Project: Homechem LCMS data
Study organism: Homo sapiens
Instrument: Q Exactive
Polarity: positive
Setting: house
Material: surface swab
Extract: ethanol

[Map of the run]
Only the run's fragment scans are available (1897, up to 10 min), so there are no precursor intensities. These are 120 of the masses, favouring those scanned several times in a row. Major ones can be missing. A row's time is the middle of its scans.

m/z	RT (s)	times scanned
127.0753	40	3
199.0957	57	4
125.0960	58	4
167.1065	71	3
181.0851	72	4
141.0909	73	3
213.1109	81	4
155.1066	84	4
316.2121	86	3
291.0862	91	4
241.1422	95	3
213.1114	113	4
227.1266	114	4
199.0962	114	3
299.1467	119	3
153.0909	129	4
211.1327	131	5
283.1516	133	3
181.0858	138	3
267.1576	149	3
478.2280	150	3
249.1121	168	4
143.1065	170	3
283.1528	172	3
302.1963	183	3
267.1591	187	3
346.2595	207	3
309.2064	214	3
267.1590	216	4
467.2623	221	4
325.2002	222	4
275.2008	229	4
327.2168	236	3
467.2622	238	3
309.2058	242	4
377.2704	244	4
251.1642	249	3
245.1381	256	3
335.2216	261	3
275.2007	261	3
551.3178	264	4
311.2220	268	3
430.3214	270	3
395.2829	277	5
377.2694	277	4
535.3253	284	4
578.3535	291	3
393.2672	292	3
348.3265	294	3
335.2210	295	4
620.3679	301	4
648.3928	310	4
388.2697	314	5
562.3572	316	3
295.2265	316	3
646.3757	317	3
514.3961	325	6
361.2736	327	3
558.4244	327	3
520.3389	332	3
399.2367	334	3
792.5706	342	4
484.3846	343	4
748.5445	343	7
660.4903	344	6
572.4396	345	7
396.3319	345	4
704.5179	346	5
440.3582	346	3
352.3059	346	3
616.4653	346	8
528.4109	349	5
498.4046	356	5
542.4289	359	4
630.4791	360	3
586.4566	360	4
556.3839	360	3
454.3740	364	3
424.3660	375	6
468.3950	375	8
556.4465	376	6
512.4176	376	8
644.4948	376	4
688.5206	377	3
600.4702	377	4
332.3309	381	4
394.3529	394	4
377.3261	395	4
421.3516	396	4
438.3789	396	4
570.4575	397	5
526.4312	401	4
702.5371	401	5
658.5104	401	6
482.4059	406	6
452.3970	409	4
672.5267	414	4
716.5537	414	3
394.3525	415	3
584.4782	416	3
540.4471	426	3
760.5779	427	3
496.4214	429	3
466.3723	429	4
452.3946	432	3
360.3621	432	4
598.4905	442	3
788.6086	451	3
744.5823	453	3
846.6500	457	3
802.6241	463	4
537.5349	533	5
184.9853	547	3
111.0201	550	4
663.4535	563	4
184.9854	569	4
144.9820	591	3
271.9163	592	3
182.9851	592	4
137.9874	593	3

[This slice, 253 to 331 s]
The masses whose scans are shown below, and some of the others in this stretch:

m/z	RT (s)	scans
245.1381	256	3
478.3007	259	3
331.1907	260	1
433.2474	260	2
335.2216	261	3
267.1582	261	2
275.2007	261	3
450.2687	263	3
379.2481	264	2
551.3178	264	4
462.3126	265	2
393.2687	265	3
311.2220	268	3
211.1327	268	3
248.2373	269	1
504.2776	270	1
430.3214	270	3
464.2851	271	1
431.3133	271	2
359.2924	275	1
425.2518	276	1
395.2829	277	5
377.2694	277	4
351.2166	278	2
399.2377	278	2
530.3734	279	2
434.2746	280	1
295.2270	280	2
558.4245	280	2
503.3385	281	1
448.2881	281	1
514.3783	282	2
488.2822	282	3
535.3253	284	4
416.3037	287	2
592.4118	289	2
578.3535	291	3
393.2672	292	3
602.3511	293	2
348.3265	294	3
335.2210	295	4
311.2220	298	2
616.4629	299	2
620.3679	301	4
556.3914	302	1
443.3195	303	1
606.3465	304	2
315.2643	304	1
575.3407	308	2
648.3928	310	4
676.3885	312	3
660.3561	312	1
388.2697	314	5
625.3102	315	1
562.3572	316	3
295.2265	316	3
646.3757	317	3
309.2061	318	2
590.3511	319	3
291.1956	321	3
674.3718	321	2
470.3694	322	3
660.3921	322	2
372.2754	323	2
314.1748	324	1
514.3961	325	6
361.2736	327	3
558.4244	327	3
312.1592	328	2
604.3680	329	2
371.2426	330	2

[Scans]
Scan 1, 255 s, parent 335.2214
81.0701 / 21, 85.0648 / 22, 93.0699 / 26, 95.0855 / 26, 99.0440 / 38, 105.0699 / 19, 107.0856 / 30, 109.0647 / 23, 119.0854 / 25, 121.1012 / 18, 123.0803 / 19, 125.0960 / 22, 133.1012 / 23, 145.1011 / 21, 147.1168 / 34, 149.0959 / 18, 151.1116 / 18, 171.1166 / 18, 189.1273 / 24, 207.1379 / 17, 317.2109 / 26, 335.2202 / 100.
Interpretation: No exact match. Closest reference: Corticosterone, CC12CCC(=O)C=C1CCC1C2C(O)CC2(C)C(C(=O)CO)CCC12 ([M+H]+ 347.2217), shifted by -12.0000 (-C). That gives C20H30O4 ([M+H]+). Treat the relationship as a lead only.
Assigned peaks:
- 81.0701 C6H9+
- 85.0648 C5H9O+
- 93.0699 C7H9+
- 95.0855 C7H11+
- 105.0699 C8H9+
- 107.0856 C8H11+
- 109.0647 C7H9O+
- 119.0854 C9H11+
- 121.1012 C9H13+
- 123.0803 C8H11O+
- 133.1012 C10H13+
- 145.1011 C11H13+
- 147.1168 C11H15+
- 149.0959 C10H13O+
- 151.1116 C10H15O+
- 171.1166 C13H15+
- 189.1273 C13H17O+
- 335.2202 C20H31O4+ precursor

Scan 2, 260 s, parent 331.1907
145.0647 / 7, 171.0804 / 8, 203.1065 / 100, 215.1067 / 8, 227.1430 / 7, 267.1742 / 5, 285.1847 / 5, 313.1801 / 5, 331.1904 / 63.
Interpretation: Ion formula C20H27O4+; adduct and structure open. Class: Prenol lipids.
Assigned peaks:
- 145.0647 C10H9O+
- 171.0804 C12H11O+
- 203.1065 C13H15O2+
- 215.1067 C14H15O2+
- 227.1430 C16H19O+
- 267.1742 C19H23O+ (loss of CH2O2 + H2O)
- 285.1847 C19H25O2+ (loss of CH2O2)
- 313.1801 C20H25O3+ (loss of H2O)
- 331.1904 C20H27O4+ precursor

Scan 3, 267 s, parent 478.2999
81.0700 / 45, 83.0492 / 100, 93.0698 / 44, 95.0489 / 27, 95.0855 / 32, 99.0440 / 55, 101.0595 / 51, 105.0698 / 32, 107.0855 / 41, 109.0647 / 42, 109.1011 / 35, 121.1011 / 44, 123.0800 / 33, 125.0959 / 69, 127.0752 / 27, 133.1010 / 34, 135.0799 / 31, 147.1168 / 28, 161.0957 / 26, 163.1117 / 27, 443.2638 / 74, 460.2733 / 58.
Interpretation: Best ion formula, uncertain: C23H44NO9+.
Assigned peaks:
- 81.0700 C6H9+
- 83.0492 C5H7O+
- 93.0698 C7H9+
- 95.0489 C6H7O+
- 95.0855 C7H11+
- 99.0440 C5H7O2+
- 101.0595 C5H9O2+
- 105.0698 C8H9+
- 107.0855 C8H11+
- 109.0647 C7H9O+
- 109.1011 C8H13+
- 121.1011 C9H13+
- 123.0800 C8H11O+
- 125.0959 C8H13O+
- 127.0752 C7H11O2+
- 133.1010 C10H13+
- 135.0799 C9H11O+
- 147.1168 C11H15+
- 161.0957 C11H13O+
- 163.1117 C11H15O+
- 443.2638 C23H39O8+ (loss of H2O + NH3)

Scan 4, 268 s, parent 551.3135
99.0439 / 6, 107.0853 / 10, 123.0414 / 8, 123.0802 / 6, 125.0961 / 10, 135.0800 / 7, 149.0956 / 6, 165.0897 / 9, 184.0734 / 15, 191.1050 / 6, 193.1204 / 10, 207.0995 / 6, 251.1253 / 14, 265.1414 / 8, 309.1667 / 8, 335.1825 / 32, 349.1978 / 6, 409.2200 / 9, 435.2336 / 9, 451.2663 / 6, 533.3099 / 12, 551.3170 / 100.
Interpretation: Fragments with one fitting formula: 125.0961 C8H13O+, 123.0802 C8H11O+, 107.0853 C8H11+, 99.0439 C5H7O2+.

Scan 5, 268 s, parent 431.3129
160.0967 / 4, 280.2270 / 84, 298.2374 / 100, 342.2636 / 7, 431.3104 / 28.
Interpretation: Best ion formula, uncertain: C22H43N2O6+. Class: Fatty Acyls.
Assigned peaks:
- 160.0967 C7H14NO3+
- 280.2270 C17H30NO2+
- 298.2374 C17H32NO3+
- 342.2636 C19H36NO4+ (loss of C3H7NO2)
- 431.3104 C22H43N2O6+ precursor

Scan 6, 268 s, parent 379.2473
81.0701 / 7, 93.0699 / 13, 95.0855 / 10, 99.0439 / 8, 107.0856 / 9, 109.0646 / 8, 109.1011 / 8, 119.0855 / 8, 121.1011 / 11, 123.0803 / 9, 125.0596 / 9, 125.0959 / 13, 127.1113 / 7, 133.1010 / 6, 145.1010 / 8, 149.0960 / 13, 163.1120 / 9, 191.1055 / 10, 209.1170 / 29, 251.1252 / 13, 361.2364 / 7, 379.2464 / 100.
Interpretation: C22H35O5+; most likely C22H34O5 as [M+H]+. No structure assigned.
Assigned peaks:
- 81.0701 C6H9+
- 93.0699 C7H9+
- 95.0855 C7H11+
- 99.0439 C5H7O2+
- 107.0856 C8H11+
- 109.0646 C7H9O+
- 109.1011 C8H13+
- 119.0855 C9H11+
- 121.1011 C9H13+
- 123.0803 C8H11O+
- 125.0596 C7H9O2+
- 125.0959 C8H13O+
- 127.1113 C8H15O+
- 133.1010 C10H13+
- 145.1010 C11H13+
- 149.0960 C10H13O+
- 163.1120 C11H15O+
- 209.1170 C12H17O3+
- 361.2364 C22H33O4+ (loss of H2O)
- 379.2464 C22H35O5+ precursor

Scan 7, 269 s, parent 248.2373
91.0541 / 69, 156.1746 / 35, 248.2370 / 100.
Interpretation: Ion formula C17H30N+; adduct and structure open. Class: Benzene and substituted derivatives.
Assigned peaks:
- 91.0541 C7H7+
- 156.1746 C10H22N+ (loss of C7H8)
- 248.2370 C17H30N+ precursor

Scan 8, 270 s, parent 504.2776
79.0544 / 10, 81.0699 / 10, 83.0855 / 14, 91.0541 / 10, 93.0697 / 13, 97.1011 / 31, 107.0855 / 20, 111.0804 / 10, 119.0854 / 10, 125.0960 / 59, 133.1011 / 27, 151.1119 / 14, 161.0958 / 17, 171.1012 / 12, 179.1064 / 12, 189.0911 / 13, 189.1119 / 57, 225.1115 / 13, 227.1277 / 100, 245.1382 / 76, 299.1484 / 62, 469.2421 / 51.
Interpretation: Fragments with one fitting formula: 171.1012 C9H15O3+, 151.1119 C10H15O+, 133.1011 C10H13+, 125.0960 C8H13O+, 119.0854 C9H11+, 111.0804 C7H11O+, 107.0855 C8H11+, 97.1011 C7H13+, 93.0697 C7H9+, 91.0541 C7H7+, 83.0855 C6H11+, 81.0699 C6H9+, 79.0544 C6H7+.

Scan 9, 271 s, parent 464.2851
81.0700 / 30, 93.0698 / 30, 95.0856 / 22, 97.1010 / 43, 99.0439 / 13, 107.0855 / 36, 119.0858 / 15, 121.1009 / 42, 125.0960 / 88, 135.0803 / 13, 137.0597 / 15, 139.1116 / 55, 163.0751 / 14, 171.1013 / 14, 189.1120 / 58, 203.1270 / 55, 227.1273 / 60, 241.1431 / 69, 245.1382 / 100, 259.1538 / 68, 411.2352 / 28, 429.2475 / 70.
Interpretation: Best ion formula, uncertain: C22H42NO9+.
Assigned peaks:
- 81.0700 C6H9+
- 93.0698 C7H9+
- 95.0856 C7H11+
- 97.1010 C7H13+
- 99.0439 C5H7O2+
- 107.0855 C8H11+
- 119.0858 C9H11+
- 121.1009 C9H13+
- 125.0960 C8H13O+
- 135.0803 C9H11O+
- 137.0597 C8H9O2+
- 139.1116 C9H15O+
- 163.0751 C10H11O2+
- 171.1013 C9H15O3+
- 189.1120 C9H17O4+
- 203.1270 C10H19O4+
- 227.1273 C12H19O4+
- 241.1431 C13H21O4+
- 245.1382 C12H21O5+
- 259.1538 C13H23O5+
- 429.2475 C22H37O8+ (loss of H2O + NH3)

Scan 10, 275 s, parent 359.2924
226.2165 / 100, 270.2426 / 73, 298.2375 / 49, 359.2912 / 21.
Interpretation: Best ion formula, uncertain: C19H39N2O4+.
Possible structures for C19H38N2O4 [M+H]+ (probability):
- 0.20 CCCCCCCCCCCC(=O)NCCN(CCO)CCC(=O)O
- 0.06 CCCCCCCCCCCC(=O)NCCN(CCO)C(C)C(=O)O
- 0.74 other
Assigned peaks:
- 226.2165 C14H28NO+
- 270.2426 C16H32NO2+ (loss of C3H7NO2)
- 298.2375 C17H32NO3+ (loss of C2H7NO)
- 359.2912 C19H39N2O4+ precursor

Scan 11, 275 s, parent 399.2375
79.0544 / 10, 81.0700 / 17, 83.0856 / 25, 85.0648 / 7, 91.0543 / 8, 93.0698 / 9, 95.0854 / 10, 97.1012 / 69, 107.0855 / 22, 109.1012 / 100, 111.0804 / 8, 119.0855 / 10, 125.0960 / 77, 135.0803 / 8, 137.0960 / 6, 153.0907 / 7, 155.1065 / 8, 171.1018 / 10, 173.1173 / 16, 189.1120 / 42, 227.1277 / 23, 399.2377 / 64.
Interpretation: C21H35O7+; most likely C21H34O7 as [M+H]+. No structure assigned.
Assigned peaks:
- 79.0544 C6H7+
- 81.0700 C6H9+
- 83.0856 C6H11+
- 85.0648 C5H9O+
- 91.0543 C7H7+
- 93.0698 C7H9+
- 95.0854 C7H11+
- 97.1012 C7H13+
- 107.0855 C8H11+
- 109.1012 C8H13+
- 111.0804 C7H11O+
- 119.0855 C9H11+
- 125.0960 C8H13O+
- 135.0803 C9H11O+
- 137.0960 C9H13O+
- 153.0907 C9H13O2+
- 155.1065 C9H15O2+
- 171.1018 C9H15O3+
- 173.1173 C9H17O3+
- 189.1120 C9H17O4+
- 227.1277 C12H19O4+
- 399.2377 C21H35O7+ precursor

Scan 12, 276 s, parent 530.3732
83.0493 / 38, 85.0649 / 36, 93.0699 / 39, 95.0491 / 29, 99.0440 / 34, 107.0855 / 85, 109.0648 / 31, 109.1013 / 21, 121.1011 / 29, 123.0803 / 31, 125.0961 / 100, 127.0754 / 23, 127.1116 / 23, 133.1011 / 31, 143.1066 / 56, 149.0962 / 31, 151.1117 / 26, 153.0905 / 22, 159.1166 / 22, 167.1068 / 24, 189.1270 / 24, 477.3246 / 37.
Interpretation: Fragments with one fitting formula: 159.1166 C12H15+, 151.1117 C10H15O+, 149.0962 C10H13O+, 143.1066 C8H15O2+, 133.1011 C10H13+, 127.1116 C8H15O+, 127.0754 C7H11O2+, 125.0961 C8H13O+, 123.0803 C8H11O+, 121.1011 C9H13+, 109.1013 C8H13+, 109.0648 C7H9O+, 107.0855 C8H11+, 99.0440 C5H7O2+, 95.0491 C6H7O+, 93.0699 C7H9+, 85.0649 C5H9O+, 83.0493 C5H7O+.

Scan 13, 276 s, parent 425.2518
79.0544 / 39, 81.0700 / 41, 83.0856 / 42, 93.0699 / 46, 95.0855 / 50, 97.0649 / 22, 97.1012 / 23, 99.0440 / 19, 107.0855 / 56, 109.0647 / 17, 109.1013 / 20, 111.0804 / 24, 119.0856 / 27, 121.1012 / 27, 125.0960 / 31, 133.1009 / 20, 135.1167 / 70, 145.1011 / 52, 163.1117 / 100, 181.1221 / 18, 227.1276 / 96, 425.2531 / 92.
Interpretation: C23H37O7+; most likely C23H36O7 as [M+H]+. No structure assigned.
Assigned peaks:
- 79.0544 C6H7+
- 81.0700 C6H9+
- 83.0856 C6H11+
- 93.0699 C7H9+
- 95.0855 C7H11+
- 97.0649 C6H9O+
- 97.1012 C7H13+
- 99.0440 C5H7O2+
- 107.0855 C8H11+
- 109.0647 C7H9O+
- 109.1013 C8H13+
- 111.0804 C7H11O+
- 119.0856 C9H11+
- 121.1012 C9H13+
- 125.0960 C8H13O+
- 133.1009 C10H13+
- 135.1167 C10H15+
- 145.1011 C11H13+
- 163.1117 C11H15O+
- 181.1221 C11H17O2+
- 227.1276 C12H19O4+
- 425.2531 C23H37O7+ precursor

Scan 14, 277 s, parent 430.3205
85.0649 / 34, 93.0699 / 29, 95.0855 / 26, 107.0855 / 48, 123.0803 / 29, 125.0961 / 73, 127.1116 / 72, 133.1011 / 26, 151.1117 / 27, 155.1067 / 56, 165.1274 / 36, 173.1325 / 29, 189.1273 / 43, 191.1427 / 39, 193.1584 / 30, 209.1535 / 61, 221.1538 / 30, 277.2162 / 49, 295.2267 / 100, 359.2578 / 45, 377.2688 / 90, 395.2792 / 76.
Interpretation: Fragments with one fitting formula: 173.1325 C13H17+, 165.1274 C11H17O+, 155.1067 C9H15O2+, 151.1117 C10H15O+, 133.1011 C10H13+, 127.1116 C8H15O+, 125.0961 C8H13O+, 123.0803 C8H11O+, 107.0855 C8H11+, 95.0855 C7H11+, 93.0699 C7H9+, 85.0649 C5H9O+.

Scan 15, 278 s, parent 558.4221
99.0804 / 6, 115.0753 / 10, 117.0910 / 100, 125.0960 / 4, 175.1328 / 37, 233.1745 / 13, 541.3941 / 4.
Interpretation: Tentatively PPG (9), CC(O)COC(C)COC(C)COC(C)COC(C)COC(C)COC(C)COC(C)COC(C)CO (C27H56O10, [M+NH4]+). Class: Organooxygen compounds.
Possible structures for C27H56O10 [M+NH4]+ (probability):
- 0.65 PPG (9), CC(O)COC(C)COC(C)COC(C)COC(C)COC(C)COC(C)COC(C)COC(C)CO
- 0.35 other
Assigned peaks:
- 99.0804 C6H11O+
- 115.0753 C6H11O2+
- 117.0910 C6H13O2+
- 125.0960 C8H13O+
- 175.1328 C9H19O3+
- 233.1745 C12H25O4+
- 541.3941 C27H57O10+ (loss of NH3)

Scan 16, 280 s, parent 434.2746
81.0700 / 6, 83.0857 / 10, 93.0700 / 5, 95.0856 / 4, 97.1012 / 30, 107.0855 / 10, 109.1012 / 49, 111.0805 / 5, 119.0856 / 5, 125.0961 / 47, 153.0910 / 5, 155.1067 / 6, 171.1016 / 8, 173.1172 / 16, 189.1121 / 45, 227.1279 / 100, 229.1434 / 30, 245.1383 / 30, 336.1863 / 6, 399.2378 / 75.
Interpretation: C21H40NO8+; most likely C21H36O8 as [M+NH4]+. No structure assigned.
Assigned peaks:
- 81.0700 C6H9+
- 83.0857 C6H11+
- 93.0700 C7H9+
- 95.0856 C7H11+
- 97.1012 C7H13+
- 107.0855 C8H11+
- 109.1012 C8H13+
- 111.0805 C7H11O+
- 119.0856 C9H11+
- 125.0961 C8H13O+
- 153.0910 C9H13O2+
- 155.1067 C9H15O2+
- 171.1016 C9H15O3+
- 173.1172 C9H17O3+
- 189.1121 C9H17O4+
- 227.1279 C12H19O4+
- 229.1434 C12H21O4+
- 245.1383 C12H21O5+
- 399.2378 C21H35O7+ (loss of H2O + NH3)

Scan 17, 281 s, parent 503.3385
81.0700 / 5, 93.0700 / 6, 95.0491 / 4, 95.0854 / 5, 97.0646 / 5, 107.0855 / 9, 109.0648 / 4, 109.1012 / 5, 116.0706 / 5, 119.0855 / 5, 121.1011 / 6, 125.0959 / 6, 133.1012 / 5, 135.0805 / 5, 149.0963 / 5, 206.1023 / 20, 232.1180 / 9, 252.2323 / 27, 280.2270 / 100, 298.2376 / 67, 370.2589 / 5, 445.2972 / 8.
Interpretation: Fragments with one fitting formula: 135.0805 C9H11O+, 125.0959 C8H13O+, 121.1011 C9H13+, 119.0855 C9H11+, 116.0706 C5H10NO2+, 109.1012 C8H13+, 107.0855 C8H11+, 95.0854 C7H11+, 93.0700 C7H9+.

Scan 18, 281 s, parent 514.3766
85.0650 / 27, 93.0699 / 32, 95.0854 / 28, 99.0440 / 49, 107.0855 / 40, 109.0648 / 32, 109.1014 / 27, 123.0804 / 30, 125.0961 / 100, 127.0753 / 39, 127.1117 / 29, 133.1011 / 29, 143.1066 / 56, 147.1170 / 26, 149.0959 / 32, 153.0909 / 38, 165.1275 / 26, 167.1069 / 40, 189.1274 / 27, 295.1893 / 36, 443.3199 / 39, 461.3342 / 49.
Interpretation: Fragments with one fitting formula: 167.1069 C10H15O2+, 165.1275 C11H17O+, 149.0959 C10H13O+, 147.1170 C11H15+, 143.1066 C8H15O2+, 133.1011 C10H13+, 127.1117 C8H15O+, 127.0753 C7H11O2+, 125.0961 C8H13O+, 123.0804 C8H11O+, 109.1014 C8H13+, 109.0648 C7H9O+, 107.0855 C8H11+, 99.0440 C5H7O2+, 95.0854 C7H11+, 93.0699 C7H9+, 85.0650 C5H9O+.

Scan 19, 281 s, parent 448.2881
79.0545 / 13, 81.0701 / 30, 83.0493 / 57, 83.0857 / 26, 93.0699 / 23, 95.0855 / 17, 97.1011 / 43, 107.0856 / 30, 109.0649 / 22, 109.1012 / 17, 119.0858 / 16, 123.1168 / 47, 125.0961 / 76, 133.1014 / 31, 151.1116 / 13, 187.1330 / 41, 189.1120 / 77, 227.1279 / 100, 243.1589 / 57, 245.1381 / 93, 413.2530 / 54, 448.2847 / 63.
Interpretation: Fragments with one fitting formula: 151.1116 C10H15O+, 133.1014 C10H13+, 125.0961 C8H13O+, 123.1168 C9H15+, 119.0858 C9H11+, 109.1012 C8H13+, 109.0649 C7H9O+, 107.0856 C8H11+, 97.1011 C7H13+, 95.0855 C7H11+, 93.0699 C7H9+, 83.0857 C6H11+, 83.0493 C5H7O+, 81.0701 C6H9+, 79.0545 C6H7+. Ranked ion formulas (unconfirmed): C20H43NNaO8+ 0.11.

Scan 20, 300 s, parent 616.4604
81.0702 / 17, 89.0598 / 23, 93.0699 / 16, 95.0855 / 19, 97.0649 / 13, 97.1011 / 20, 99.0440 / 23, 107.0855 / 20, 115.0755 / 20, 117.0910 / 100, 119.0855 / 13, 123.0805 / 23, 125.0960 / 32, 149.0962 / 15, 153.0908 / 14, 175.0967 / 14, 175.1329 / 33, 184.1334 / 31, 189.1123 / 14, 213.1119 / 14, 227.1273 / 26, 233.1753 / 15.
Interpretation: Ion formula C30H66NO11+; adduct and structure open.
Assigned peaks:
- 81.0702 C6H9+
- 89.0598 C4H9O2+
- 93.0699 C7H9+
- 95.0855 C7H11+
- 97.0649 C6H9O+
- 97.1011 C7H13+
- 99.0440 C5H7O2+
- 107.0855 C8H11+
- 115.0755 C6H11O2+
- 117.0910 C6H13O2+
- 119.0855 C9H11+
- 123.0805 C8H11O+
- 125.0960 C8H13O+
- 149.0962 C10H13O+
- 153.0908 C9H13O2+
- 175.0967 C8H15O4+
- 175.1329 C9H19O3+
- 184.1334 C10H18NO2+
- 189.1123 C9H17O4+
- 213.1119 C11H17O4+
- 227.1273 C12H19O4+
- 233.1753 C12H25O4+

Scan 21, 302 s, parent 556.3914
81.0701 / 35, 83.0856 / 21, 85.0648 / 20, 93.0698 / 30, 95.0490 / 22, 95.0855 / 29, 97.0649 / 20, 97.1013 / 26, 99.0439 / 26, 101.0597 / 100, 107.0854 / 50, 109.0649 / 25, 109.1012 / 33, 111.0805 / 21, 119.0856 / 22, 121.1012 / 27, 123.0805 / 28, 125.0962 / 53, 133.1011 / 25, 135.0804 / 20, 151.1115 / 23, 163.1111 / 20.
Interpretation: Fragments with one fitting formula: 151.1115 C10H15O+, 135.0804 C9H11O+, 133.1011 C10H13+, 125.0962 C8H13O+, 123.0805 C8H11O+, 121.1012 C9H13+, 119.0856 C9H11+, 111.0805 C7H11O+, 109.1012 C8H13+, 109.0649 C7H9O+, 107.0854 C8H11+, 101.0597 C5H9O2+, 99.0439 C5H7O2+, 97.1013 C7H13+, 97.0649 C6H9O+, 95.0855 C7H11+, 95.0490 C6H7O+, 93.0698 C7H9+, 85.0648 C5H9O+, 83.0856 C6H11+, 81.0701 C6H9+. Ranked ion formulas (unconfirmed): C34H55NO3P+ 0.14.

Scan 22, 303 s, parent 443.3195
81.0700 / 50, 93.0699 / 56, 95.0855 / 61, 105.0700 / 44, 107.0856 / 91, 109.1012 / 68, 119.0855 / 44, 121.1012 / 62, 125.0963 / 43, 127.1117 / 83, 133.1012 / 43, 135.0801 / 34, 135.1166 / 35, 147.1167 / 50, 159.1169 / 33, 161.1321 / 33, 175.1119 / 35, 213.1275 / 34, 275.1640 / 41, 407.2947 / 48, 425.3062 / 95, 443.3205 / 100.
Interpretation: Fragments with one fitting formula: 161.1321 C12H17+, 159.1169 C12H15+, 147.1167 C11H15+, 135.1166 C10H15+, 135.0801 C9H11O+, 133.1012 C10H13+, 127.1117 C8H15O+, 125.0963 C8H13O+, 121.1012 C9H13+, 119.0855 C9H11+, 109.1012 C8H13+, 107.0856 C8H11+, 105.0700 C8H9+, 95.0855 C7H11+, 93.0699 C7H9+, 81.0700 C6H9+.

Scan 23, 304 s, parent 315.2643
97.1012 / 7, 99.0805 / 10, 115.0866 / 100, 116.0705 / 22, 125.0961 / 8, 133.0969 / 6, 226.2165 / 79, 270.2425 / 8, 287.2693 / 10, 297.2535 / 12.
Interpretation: C17H35N2O3+; most likely C17H34N2O3 as [M+H]+. No structure assigned.
Assigned peaks:
- 97.1012 C7H13+
- 99.0805 C6H11O+
- 115.0866 C5H11N2O+
- 116.0705 C5H10NO2+
- 125.0961 C8H13O+
- 133.0969 C5H13N2O2+
- 226.2165 C14H28NO+ (loss of C3H7NO2)
- 270.2425 C16H32NO2+ (loss of CH3NO)
- 287.2693 C16H35N2O2+ (loss of CO)
- 297.2535 C17H33N2O2+ (loss of H2O)

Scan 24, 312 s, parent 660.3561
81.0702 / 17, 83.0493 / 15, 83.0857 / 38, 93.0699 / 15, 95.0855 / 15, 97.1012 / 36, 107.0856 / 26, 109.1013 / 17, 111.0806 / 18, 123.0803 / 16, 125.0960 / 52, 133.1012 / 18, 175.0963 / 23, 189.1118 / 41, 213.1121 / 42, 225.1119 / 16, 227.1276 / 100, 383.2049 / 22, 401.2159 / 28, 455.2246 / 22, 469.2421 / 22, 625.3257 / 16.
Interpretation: Fragments with one fitting formula: 133.1012 C10H13+, 125.0960 C8H13O+, 123.0803 C8H11O+, 111.0806 C7H11O+, 109.1013 C8H13+, 107.0856 C8H11+, 97.1012 C7H13+, 95.0855 C7H11+, 93.0699 C7H9+, 83.0857 C6H11+, 83.0493 C5H7O+, 81.0702 C6H9+.

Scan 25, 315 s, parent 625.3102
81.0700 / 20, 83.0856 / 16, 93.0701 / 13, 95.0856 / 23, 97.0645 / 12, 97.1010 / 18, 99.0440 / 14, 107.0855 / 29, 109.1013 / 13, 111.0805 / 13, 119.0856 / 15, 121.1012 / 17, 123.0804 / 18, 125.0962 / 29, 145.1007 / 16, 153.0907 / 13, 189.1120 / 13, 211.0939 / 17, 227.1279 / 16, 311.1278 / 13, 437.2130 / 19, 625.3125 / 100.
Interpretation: Fragments with one fitting formula: 145.1007 C11H13+, 125.0962 C8H13O+, 123.0804 C8H11O+, 121.1012 C9H13+, 119.0856 C9H11+, 111.0805 C7H11O+, 109.1013 C8H13+, 107.0855 C8H11+, 99.0440 C5H7O2+, 97.1010 C7H13+, 97.0645 C6H9O+, 95.0856 C7H11+, 93.0701 C7H9+, 83.0856 C6H11+, 81.0700 C6H9+.

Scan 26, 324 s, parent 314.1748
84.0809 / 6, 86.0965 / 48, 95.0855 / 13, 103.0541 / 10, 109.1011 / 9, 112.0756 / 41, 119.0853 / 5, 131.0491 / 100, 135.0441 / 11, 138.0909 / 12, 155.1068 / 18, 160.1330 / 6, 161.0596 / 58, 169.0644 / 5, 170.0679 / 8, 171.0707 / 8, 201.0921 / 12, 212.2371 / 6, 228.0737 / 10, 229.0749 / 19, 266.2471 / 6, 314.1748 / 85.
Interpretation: Ion formula C19H24NO3+; adduct and structure open. Class: Benzodioxoles.
Assigned peaks:
- 84.0809 C5H10N+
- 86.0965 C5H12N+
- 95.0855 C7H11+
- 103.0541 C8H7+
- 109.1011 C8H13+
- 112.0756 C6H10NO+
- 119.0853 C9H11+
- 131.0491 C9H7O+
- 135.0441 C8H7O2+
- 138.0909 C8H12NO+
- 155.1068 C9H15O2+
- 160.1330 C8H18NO2+
- 161.0596 C10H9O2+
- 169.0644 C12H9O+
- 314.1748 C19H24NO3+ precursor

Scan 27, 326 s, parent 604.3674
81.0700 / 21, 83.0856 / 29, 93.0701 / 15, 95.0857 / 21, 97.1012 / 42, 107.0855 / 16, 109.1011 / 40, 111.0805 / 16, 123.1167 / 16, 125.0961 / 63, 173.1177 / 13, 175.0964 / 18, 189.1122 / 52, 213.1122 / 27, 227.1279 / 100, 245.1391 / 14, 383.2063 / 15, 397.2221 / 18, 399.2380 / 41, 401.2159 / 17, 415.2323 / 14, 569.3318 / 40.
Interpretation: C30H54NO11+; most likely C30H50O11 as [M+NH4]+. No structure assigned.
Assigned peaks:
- 81.0700 C6H9+
- 83.0856 C6H11+
- 93.0701 C7H9+
- 95.0857 C7H11+
- 97.1012 C7H13+
- 107.0855 C8H11+
- 109.1011 C8H13+
- 111.0805 C7H11O+
- 123.1167 C9H15+
- 125.0961 C8H13O+
- 173.1177 C9H17O3+
- 175.0964 C8H15O4+
- 189.1122 C9H17O4+
- 213.1122 C11H17O4+
- 227.1279 C12H19O4+
- 245.1391 C12H21O5+
- 383.2063 C20H31O7+
- 397.2221 C21H33O7+
- 399.2380 C21H35O7+
- 401.2159 C20H33O8+
- 415.2323 C21H35O8+
- 569.3318 C30H49O10+ (loss of H2O + NH3)

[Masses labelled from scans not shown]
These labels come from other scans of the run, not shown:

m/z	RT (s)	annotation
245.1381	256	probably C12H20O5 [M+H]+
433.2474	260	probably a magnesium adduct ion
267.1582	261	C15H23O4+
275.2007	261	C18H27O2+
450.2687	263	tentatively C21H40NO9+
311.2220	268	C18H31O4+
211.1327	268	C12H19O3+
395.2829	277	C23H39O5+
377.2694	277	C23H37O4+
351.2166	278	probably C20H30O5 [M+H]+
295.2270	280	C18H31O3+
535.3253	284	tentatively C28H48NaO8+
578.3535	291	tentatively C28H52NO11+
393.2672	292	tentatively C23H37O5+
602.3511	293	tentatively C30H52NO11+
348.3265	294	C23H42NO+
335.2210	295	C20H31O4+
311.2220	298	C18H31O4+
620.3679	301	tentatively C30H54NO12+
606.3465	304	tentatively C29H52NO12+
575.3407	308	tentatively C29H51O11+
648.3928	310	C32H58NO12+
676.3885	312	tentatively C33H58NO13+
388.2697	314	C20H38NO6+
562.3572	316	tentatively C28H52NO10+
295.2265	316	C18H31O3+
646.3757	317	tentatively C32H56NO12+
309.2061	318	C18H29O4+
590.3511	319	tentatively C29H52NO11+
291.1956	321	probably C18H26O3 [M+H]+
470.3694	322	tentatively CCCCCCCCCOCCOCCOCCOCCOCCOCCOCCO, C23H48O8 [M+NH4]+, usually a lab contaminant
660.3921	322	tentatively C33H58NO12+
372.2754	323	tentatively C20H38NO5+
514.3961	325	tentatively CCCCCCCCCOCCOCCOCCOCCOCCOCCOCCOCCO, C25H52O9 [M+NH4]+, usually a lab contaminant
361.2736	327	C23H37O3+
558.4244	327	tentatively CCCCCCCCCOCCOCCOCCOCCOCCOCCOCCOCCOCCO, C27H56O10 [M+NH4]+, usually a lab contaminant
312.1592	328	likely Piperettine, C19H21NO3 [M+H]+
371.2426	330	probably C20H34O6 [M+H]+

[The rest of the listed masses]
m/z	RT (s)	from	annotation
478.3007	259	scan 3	tentatively C23H44NO9+
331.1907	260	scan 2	C20H27O4+
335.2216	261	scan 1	probably C20H30O4 [M+H]+
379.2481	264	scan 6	probably C22H34O5 [M+H]+
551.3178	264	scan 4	unknown
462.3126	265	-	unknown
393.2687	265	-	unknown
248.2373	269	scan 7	C17H30N+
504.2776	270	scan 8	unknown
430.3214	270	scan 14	unknown
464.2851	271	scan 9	tentatively C22H42NO9+
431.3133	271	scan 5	tentatively C22H43N2O6+
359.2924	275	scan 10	tentatively C19H39N2O4+
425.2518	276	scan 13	probably C23H36O7 [M+H]+
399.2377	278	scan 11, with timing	probably [M+H-H2O]+ of the molecule that gives 434.2746 (C21H36O8)
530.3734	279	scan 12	unknown
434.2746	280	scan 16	probably C21H36O8 [M+NH4]+
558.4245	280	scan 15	tentatively PPG (9), C27H56O10 [M+NH4]+, usually a lab contaminant
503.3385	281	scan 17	unknown
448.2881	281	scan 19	unknown
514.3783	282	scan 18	unknown
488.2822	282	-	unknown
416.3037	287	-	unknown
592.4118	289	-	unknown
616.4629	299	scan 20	C30H66NO11+
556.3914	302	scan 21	unknown
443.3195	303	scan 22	unknown
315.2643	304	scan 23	probably C17H34N2O3 [M+H]+
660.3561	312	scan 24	unknown
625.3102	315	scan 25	unknown
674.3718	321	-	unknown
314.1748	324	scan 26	C19H24NO3+
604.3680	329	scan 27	probably C30H50O11 [M+NH4]+

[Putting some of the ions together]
- At 280 s, 2 masses probably come from one molecule, C21H36O8: 434.2746 [M+NH4]+ and 399.2377 [M+H-H2O]+.